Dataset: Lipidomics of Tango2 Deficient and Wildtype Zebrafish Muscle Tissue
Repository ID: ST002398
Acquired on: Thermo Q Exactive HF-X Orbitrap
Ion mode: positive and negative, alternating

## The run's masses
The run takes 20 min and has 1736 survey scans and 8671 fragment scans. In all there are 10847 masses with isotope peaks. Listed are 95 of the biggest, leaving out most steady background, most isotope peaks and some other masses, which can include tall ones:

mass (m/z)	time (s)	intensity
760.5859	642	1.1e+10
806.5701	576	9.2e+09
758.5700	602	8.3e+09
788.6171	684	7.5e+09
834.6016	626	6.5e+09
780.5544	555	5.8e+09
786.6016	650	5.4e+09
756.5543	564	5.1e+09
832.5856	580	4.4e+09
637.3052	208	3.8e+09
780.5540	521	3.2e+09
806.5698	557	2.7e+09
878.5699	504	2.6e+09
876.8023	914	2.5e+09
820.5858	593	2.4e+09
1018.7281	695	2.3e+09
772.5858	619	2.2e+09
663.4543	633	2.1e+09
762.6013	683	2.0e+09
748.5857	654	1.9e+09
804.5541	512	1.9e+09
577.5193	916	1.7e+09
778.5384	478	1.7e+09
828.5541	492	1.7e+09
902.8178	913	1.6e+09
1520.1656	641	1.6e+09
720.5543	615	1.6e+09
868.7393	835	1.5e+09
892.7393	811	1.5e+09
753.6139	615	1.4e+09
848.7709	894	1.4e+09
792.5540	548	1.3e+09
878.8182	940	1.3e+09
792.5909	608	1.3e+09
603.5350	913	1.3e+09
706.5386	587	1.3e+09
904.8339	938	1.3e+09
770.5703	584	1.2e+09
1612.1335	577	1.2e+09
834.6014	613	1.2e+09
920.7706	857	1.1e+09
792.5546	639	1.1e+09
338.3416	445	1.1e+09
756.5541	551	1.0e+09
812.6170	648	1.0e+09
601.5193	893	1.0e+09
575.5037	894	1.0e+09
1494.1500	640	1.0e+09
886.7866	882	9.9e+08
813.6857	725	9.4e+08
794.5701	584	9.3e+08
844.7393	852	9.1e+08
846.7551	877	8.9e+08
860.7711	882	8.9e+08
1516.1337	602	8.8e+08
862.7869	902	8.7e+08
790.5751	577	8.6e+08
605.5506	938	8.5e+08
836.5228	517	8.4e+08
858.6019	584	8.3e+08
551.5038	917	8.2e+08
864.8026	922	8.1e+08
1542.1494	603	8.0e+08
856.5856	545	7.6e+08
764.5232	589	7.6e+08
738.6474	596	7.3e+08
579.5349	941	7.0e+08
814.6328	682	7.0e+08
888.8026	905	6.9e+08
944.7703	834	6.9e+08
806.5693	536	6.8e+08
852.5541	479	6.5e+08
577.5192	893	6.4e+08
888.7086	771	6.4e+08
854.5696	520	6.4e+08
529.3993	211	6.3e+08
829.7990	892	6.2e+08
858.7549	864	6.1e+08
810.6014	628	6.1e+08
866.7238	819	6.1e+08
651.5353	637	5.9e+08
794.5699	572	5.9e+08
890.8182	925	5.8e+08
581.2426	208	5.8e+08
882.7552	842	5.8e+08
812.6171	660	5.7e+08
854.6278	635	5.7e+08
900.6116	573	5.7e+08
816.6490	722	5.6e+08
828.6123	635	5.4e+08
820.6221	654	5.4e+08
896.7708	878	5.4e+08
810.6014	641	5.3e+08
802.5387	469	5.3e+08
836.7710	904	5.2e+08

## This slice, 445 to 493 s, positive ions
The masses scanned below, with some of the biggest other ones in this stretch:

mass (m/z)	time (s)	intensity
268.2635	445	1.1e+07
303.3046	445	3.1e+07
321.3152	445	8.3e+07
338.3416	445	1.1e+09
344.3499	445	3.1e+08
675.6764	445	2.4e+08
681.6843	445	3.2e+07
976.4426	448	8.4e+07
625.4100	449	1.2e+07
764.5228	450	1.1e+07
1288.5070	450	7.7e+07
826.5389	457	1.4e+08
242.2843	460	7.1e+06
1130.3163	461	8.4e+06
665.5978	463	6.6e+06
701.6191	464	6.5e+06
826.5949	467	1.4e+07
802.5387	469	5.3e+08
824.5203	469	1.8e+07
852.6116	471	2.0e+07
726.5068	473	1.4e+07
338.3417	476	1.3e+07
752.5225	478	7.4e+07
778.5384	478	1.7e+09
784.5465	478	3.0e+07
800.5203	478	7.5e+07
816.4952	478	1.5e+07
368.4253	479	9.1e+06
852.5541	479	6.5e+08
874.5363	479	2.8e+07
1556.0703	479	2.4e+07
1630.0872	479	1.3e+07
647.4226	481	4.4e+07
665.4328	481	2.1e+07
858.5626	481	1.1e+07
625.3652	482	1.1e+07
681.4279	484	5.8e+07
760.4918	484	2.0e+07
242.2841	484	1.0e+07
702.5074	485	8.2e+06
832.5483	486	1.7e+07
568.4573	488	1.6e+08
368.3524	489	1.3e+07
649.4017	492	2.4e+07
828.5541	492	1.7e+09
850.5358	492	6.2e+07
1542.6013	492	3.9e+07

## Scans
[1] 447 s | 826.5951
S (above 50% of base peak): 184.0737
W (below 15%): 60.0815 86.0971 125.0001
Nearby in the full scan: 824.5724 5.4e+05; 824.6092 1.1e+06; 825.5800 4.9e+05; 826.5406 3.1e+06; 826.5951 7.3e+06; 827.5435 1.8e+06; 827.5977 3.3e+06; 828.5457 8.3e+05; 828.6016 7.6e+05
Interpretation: Likely the lipid PC 38:4;O (C46H84NO9P, [M+H]+). (p = 0.79).
Peak formulas, by exact mass: 86.0971 = C5H12N+ | 184.0737 = C5H15NO4P+

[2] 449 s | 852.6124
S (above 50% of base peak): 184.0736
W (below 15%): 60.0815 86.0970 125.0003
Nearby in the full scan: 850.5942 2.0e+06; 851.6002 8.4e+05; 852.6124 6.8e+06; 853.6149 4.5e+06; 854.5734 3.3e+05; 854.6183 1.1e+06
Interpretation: Likely the lipid PC 40:5;O (C48H86NO9P, [M+H]+). (p = 0.74).
Peak formulas, by exact mass: 86.0970 = C5H12N+ | 184.0736 = C5H15NO4P+

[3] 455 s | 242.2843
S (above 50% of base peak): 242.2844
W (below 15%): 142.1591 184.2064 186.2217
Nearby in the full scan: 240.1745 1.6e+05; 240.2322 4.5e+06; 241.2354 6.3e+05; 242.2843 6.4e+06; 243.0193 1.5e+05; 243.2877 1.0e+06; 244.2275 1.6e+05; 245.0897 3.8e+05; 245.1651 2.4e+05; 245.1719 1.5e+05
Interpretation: Tentatively Tetrabutylammonium, CCCC[N+](CCCC)(CCCC)CCCC (C16H36N, [M]+). (p = 0.54). Likely class: Organonitrogen compounds.
Candidates for C16H36N [M]+, with the chance of each: Tetrabutylammonium, CCCC[N+](CCCC)(CCCC)CCCC, p=54% | other, p=46%
Peak formulas, by exact mass: 142.1591 = C9H20N+ (loss of C7H16) | 184.2064 = C12H26N+ (loss of C4H10) | 186.2217 = C12H28N+ (loss of C4H8) | 242.2844 = C16H36N+ (precursor)

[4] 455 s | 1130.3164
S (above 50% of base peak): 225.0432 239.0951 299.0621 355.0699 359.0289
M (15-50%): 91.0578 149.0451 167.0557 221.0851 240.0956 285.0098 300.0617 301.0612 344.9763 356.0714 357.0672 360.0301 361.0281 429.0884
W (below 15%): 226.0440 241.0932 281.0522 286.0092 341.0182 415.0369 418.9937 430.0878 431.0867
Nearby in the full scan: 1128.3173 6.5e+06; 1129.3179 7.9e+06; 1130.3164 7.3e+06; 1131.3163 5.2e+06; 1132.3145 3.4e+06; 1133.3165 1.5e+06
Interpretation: Small ions: 149.0451 C5H9O5+.

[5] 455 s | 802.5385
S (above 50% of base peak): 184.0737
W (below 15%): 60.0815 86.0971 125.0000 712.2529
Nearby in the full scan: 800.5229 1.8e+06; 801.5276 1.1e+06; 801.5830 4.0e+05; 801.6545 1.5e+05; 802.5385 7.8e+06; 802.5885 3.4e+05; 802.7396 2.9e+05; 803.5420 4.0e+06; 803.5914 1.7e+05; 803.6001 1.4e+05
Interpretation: Lipid: PC 38:8 (C46H76NO8P, [M+H]+).
Peak formulas, by exact mass: 86.0971 = C5H12N+ | 184.0737 = C5H15NO4P+

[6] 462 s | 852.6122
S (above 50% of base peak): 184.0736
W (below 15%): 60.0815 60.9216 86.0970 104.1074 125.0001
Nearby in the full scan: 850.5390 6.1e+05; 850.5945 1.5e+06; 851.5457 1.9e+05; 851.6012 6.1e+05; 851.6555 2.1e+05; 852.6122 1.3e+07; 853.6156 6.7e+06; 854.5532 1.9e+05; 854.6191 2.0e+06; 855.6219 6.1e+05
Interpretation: Likely the lipid PC 40:5;O (C48H86NO9P, [M+H]+). (p = 0.74).
Peak formulas, by exact mass: 86.0970 = C5H12N+ | 184.0736 = C5H15NO4P+

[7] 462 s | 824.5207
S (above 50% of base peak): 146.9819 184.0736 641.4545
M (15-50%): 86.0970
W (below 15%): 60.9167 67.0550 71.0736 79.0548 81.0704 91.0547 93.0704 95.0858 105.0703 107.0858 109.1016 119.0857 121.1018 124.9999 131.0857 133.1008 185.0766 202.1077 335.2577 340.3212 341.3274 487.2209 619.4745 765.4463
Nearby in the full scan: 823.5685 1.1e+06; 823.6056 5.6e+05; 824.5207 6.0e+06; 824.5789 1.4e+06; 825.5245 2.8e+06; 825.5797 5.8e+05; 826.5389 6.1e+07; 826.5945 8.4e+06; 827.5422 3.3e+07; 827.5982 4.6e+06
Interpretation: Elutes with scan 5, and the two masses fit one molecule, C46H76NO8P, as [M+H]+ there and [M+Na]+ here. So this ion is probably C46H76NNaO8P+.
Peak formulas, by exact mass: 86.0970 = C5H12N+ | 95.0858 = C7H11+ | 146.9819 = C2H5NaO4P+ | 335.2577 = C19H36NaO3+ | 340.3212 = C21H42NO2+ | 765.4463 = C43H67NaO8P+ (loss of C3H9N)

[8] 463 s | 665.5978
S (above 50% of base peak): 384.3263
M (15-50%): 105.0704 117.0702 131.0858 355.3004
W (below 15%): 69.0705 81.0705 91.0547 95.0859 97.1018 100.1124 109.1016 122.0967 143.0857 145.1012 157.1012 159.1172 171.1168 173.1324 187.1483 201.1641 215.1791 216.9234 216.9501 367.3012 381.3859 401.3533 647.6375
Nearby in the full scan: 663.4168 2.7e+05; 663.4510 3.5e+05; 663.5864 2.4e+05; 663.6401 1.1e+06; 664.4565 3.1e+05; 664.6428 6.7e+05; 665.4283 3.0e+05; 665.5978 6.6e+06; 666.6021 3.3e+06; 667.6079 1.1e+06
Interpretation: Tentative composition C44H77N2O2+. (p = 0.53).
Candidates for C44H76N2O2 [M+H]+, with the chance of each: CCCCCCCCC=CCCCCCCCC(=O)NCc1cccc(CNC(=O)CCCCCCCC=CCCCCCCCC)c1, p=10% | CCCCCCCCC=CCCCCCCCC(=O)NCc1ccc(CNC(=O)CCCCCCCC=CCCCCCCCC)cc1, p=5% | other, p=85%
Peak formulas, by exact mass: 105.0704 = C8H9+ | 117.0702 = C9H9+ | 131.0858 = C10H11+ | 145.1012 = C11H13+ | 159.1172 = C12H15+ | 187.1483 = C14H19+ | 355.3004 = C25H39O+ | 367.3012 = C26H39O+ | 384.3263 = C26H42NO+ | 401.3533 = C26H45N2O+

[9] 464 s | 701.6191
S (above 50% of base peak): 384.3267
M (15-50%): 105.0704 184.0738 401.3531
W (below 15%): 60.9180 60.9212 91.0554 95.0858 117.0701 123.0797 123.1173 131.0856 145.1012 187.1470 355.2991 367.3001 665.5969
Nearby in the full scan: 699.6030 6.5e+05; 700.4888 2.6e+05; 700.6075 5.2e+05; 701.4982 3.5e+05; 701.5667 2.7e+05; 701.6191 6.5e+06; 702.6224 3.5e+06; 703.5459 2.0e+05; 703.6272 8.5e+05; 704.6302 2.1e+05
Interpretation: Tentative composition C44H81N2O4+. (p = 0.57).
Candidates for C44H80N2O4 [M+H]+, with the chance of each: CCCCCCC(O)CCCCCCCCCCC(=O)NCc1cccc(CNC(=O)CCCCCCCCCCC(O)CCCCCC)c1, p=28% | other, p=72%
Peak formulas, by exact mass: 105.0704 = C8H9+ | 117.0701 = C9H9+ | 131.0856 = C10H11+ | 145.1012 = C11H13+ | 367.3001 = C26H39O+ | 384.3267 = C26H42NO+ | 401.3531 = C26H45N2O+

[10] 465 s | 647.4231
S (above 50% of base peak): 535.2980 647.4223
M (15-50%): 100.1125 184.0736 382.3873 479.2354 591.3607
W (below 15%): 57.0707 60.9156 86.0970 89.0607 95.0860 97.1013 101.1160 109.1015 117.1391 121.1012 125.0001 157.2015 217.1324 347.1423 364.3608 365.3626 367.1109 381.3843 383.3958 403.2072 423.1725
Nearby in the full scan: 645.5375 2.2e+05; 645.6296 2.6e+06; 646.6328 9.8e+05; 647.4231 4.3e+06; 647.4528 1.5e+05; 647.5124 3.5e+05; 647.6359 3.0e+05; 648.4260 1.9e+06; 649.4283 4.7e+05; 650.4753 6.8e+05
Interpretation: Precursor loses C4H8 to 591.3607. Small ions: 117.1391 C6H17N2+, 100.1125 C6H14N+, 57.0707 C4H9+.

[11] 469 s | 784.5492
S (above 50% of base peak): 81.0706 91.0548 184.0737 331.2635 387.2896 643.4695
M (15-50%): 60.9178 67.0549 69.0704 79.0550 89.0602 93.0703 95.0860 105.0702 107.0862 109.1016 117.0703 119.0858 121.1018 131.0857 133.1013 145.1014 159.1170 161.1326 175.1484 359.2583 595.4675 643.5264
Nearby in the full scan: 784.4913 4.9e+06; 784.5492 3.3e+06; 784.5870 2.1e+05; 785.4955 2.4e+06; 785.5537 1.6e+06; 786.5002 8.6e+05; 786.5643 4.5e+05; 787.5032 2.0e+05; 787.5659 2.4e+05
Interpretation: Tentative composition C43H79NO9P+. (p = 0.56) The spectrum may be mixed.
Peak formulas, by exact mass: 67.0549 = C5H7+ | 69.0704 = C5H9+ | 79.0550 = C6H7+ | 81.0706 = C6H9+ | 91.0548 = C7H7+ | 93.0703 = C7H9+ | 95.0860 = C7H11+ | 105.0702 = C8H9+ | 107.0862 = C8H11+ | 109.1016 = C8H13+ | 117.0703 = C9H9+ | 119.0858 = C9H11+ | 121.1018 = C9H13+ | 131.0857 = C10H11+ | 133.1013 = C10H13+ | 145.1014 = C11H13+ | 159.1170 = C12H15+ | 161.1326 = C12H17+ | 175.1484 = C13H19+ | 184.0737 = C5H15NO4P+ | 331.2635 = C22H35O2+ | 359.2583 = C23H35O3+ | 387.2896 = C25H39O3+ | 643.4695 = C36H68O7P+ (loss of C7H11NO2) | 643.5264 = C41H72O3P+ (loss of C2H7NO6)

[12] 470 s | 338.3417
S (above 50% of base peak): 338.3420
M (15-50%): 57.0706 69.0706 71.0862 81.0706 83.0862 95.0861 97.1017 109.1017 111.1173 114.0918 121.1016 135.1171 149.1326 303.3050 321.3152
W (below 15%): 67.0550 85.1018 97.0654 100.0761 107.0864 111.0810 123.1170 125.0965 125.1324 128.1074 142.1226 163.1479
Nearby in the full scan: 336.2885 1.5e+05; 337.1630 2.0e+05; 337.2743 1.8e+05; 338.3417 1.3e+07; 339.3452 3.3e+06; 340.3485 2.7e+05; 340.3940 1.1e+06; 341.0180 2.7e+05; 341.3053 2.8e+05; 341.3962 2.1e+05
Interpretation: Likely formula C22H43NO ([M+H]+, ion C22H44NO+). (p = 0.95). Likely class: Fatty Acyls.
Peak formulas, by exact mass: 57.0706 = C4H9+ | 67.0550 = C5H7+ | 69.0706 = C5H9+ | 71.0862 = C5H11+ | 81.0706 = C6H9+ | 83.0862 = C6H11+ | 85.1018 = C6H13+ | 95.0861 = C7H11+ | 97.0654 = C6H9O+ | 97.1017 = C7H13+ | 100.0761 = C5H10NO+ | 107.0864 = C8H11+ | 109.1017 = C8H13+ | 111.0810 = C7H11O+ | 111.1173 = C8H15+ | 114.0918 = C6H12NO+ | 121.1016 = C9H13+ | 123.1170 = C9H15+ | 125.0965 = C8H13O+ | 125.1324 = C9H17+ | 128.1074 = C7H14NO+ | 135.1171 = C10H15+ | 142.1226 = C8H16NO+ (loss of C14H28) | 149.1326 = C11H17+ | 163.1479 = C12H19+ | 303.3050 = C22H39+ (loss of H2O + NH3) | 321.3152 = C22H41O+ (loss of NH3) | 338.3420 = C22H44NO+ (precursor)

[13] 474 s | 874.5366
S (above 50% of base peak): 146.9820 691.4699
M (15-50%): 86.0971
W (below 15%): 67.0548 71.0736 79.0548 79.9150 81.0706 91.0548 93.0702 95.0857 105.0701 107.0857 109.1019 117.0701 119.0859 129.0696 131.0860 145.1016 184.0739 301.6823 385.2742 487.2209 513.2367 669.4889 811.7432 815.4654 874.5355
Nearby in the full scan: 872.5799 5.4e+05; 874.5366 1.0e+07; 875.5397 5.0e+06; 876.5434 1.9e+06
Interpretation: [M+Na]+ of PC 42:11, C50H78NO8P. (p = 0.92).
Peak formulas, by exact mass: 86.0971 = C5H12N+ | 146.9820 = C2H5NaO4P+ | 815.4654 = C47H69NaO8P+ (loss of C3H9N) | 874.5355 = C50H78NNaO8P+ (precursor)

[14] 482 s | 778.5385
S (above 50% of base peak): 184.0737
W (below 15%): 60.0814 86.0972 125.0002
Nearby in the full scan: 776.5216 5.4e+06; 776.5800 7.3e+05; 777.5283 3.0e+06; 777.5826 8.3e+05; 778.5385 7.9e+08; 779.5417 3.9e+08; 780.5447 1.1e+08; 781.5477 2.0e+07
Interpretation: Likely formula C44H76NO8P ([M+H]+, ion C44H77NO8P+). (p = 0.97). Likely class: Glycerophospholipids.
Peak formulas, by exact mass: 86.0972 = C5H12N+ | 184.0737 = C5H15NO4P+

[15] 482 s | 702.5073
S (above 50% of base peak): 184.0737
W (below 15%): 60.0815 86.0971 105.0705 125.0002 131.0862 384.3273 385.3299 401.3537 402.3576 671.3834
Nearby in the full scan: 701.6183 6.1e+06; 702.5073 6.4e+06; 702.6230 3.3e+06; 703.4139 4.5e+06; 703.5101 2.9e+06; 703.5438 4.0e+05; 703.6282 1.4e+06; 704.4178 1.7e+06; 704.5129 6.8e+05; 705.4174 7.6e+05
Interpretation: [M+H]+ of PC 30:2, C38H72NO8P (rule-based lipid annotation).
Peak formulas, by exact mass: 86.0971 = C5H12N+ | 184.0737 = C5H15NO4P+ | 384.3273 = C26H42NO+

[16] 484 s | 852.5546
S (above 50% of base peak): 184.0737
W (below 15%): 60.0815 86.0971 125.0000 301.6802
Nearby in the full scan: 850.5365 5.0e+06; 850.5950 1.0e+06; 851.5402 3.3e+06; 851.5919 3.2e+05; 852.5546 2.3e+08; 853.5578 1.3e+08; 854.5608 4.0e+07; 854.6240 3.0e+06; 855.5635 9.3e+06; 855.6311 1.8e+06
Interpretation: Appears at about the same time as scan 13, and the two masses fit one molecule, C50H78NO8P, as [M+Na]+ there and [M+H]+ here. [M+H]+ of PC 42:11, C50H78NO8P (rule-based lipid annotation).
Peak formulas, by exact mass: 86.0971 = C5H12N+ | 184.0737 = C5H15NO4P+

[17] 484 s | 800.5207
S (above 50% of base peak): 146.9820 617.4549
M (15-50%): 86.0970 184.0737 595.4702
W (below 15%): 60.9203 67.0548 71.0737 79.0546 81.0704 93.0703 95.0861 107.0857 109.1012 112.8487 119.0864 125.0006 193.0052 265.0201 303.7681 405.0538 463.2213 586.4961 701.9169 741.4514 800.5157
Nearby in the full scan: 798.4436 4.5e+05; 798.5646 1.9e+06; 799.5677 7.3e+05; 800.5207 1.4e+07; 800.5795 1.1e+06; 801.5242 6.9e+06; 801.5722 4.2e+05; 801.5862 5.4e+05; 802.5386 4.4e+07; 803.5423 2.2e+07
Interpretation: Elutes with scan 14, and the two masses fit one molecule, C44H76NO8P, as [M+H]+ there and [M+Na]+ here. The ion is then C44H76NNaO8P+.
Peak formulas, by exact mass: 67.0548 = C5H7+ | 81.0704 = C6H9+ | 86.0970 = C5H12N+ | 93.0703 = C7H9+ | 146.9820 = C2H5NaO4P+ | 741.4514 = C41H67NaO8P+ (loss of C3H9N) | 800.5157 = C44H76NNaO8P+ (precursor)

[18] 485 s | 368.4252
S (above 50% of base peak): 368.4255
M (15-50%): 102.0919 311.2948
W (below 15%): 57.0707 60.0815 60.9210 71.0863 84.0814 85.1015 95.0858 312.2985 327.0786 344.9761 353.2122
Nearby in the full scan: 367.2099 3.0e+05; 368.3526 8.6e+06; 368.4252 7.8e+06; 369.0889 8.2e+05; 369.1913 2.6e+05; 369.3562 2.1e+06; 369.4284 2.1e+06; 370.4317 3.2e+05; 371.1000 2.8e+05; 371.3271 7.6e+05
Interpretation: Tentative composition C25H54N+. The call may need more than this one scan. The spectrum may be mixed.

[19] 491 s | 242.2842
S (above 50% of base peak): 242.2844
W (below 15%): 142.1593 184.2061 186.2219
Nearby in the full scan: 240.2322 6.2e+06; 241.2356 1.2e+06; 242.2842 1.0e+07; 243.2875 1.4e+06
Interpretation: Tentatively Tetrabutylammonium, CCCC[N+](CCCC)(CCCC)CCCC (C16H36N, [M]+). (p = 0.54). Likely class: Organonitrogen compounds.
Candidates for C16H36N [M]+, with the chance of each: Tetrabutylammonium, CCCC[N+](CCCC)(CCCC)CCCC, p=54% | other, p=46%
Peak formulas, by exact mass: 142.1593 = C9H20N+ (loss of C7H16) | 184.2061 = C12H26N+ (loss of C4H10) | 186.2219 = C12H28N+ (loss of C4H8) | 242.2844 = C16H36N+ (precursor)

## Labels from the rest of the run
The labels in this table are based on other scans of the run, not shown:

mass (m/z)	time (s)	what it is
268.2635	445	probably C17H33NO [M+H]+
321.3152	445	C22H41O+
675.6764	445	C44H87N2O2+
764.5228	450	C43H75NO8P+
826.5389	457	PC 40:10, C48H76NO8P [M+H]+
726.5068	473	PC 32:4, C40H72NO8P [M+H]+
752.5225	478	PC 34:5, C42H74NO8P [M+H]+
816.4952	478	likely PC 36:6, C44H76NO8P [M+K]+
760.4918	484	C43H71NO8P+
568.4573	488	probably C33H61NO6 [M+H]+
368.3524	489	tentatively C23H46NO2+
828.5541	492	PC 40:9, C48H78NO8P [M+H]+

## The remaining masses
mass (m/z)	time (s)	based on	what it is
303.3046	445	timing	probably [M+H-H2O]+ of the molecule that gives 321.3152 (C22H40O)
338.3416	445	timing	probably [M+NH4]+ of the molecule that gives 321.3152 (C22H40O)
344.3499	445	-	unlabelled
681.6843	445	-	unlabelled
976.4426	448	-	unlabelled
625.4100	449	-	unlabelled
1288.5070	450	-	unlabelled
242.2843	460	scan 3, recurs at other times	tentatively Tetrabutylammonium, C16H36N [M]+, usually a lab contaminant (perhaps background, or a peak's tail)
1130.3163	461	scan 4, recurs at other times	unlabelled (perhaps background, or a peak's tail)
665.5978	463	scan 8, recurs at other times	tentatively C44H77N2O2+ (perhaps background, or a peak's tail)
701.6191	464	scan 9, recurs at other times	tentatively C44H81N2O4+ (perhaps background, or a peak's tail)
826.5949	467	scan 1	likely PC 38:4;O, C46H84NO9P [M+H]+
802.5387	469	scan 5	PC 38:8, C46H76NO8P [M+H]+
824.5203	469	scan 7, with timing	probably [M+Na]+ of the molecule that gives 802.5387 (PC 38:8)
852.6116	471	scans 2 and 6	likely PC 40:5;O, C48H86NO9P [M+H]+
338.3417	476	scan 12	probably C22H43NO [M+H]+
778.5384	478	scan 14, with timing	probably [M+H]+ of the molecule that gives 816.4952 (likely PC 36:6)
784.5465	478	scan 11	tentatively C43H79NO9P+ (the spectrum may be mixed)
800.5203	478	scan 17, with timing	probably [M+Na]+ of the molecule that gives 816.4952 (likely PC 36:6)
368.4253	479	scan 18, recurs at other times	tentatively C25H54N+ (the spectrum may be mixed) (perhaps background, or a peak's tail)
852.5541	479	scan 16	PC 42:11, C50H78NO8P [M+H]+
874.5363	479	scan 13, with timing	probably [M+Na]+ of the molecule that gives 852.5541 (PC 42:11)
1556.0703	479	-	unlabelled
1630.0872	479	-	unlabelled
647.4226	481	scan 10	unlabelled
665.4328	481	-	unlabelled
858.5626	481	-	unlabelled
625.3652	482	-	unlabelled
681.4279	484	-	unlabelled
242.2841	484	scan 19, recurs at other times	tentatively Tetrabutylammonium, C16H36N [M]+, usually a lab contaminant (perhaps background, or a peak's tail)
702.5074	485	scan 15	PC 30:2, C38H72NO8P [M+H]+
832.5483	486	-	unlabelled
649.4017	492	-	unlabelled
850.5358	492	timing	probably [M+Na]+ of the molecule that gives 828.5541 (PC 40:9)
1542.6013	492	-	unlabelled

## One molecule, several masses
- At 445 s, 3 masses probably come from one molecule, C22H40O: 321.3152 [M+H]+, 338.3416 [M+NH4]+ and 303.3046 [M+H-H2O]+.
- At 469 s, 2 masses probably come from one molecule, PC 38:8 (C46H76NO8P): 802.5387 [M+H]+ and 824.5203 [M+Na]+.
- At 478 s, 3 masses probably come from one molecule, likely PC 36:6 (C44H76NO8P): 816.4952 [M+K]+, 778.5384 [M+H]+ and 800.5203 [M+Na]+.
- At 479 s, 2 masses probably come from one molecule, PC 42:11 (C50H78NO8P): 852.5541 [M+H]+ and 874.5363 [M+Na]+.
- At 492 s, 2 masses probably come from one molecule, PC 40:9 (C48H78NO8P): 828.5541 [M+H]+ and 850.5358 [M+Na]+.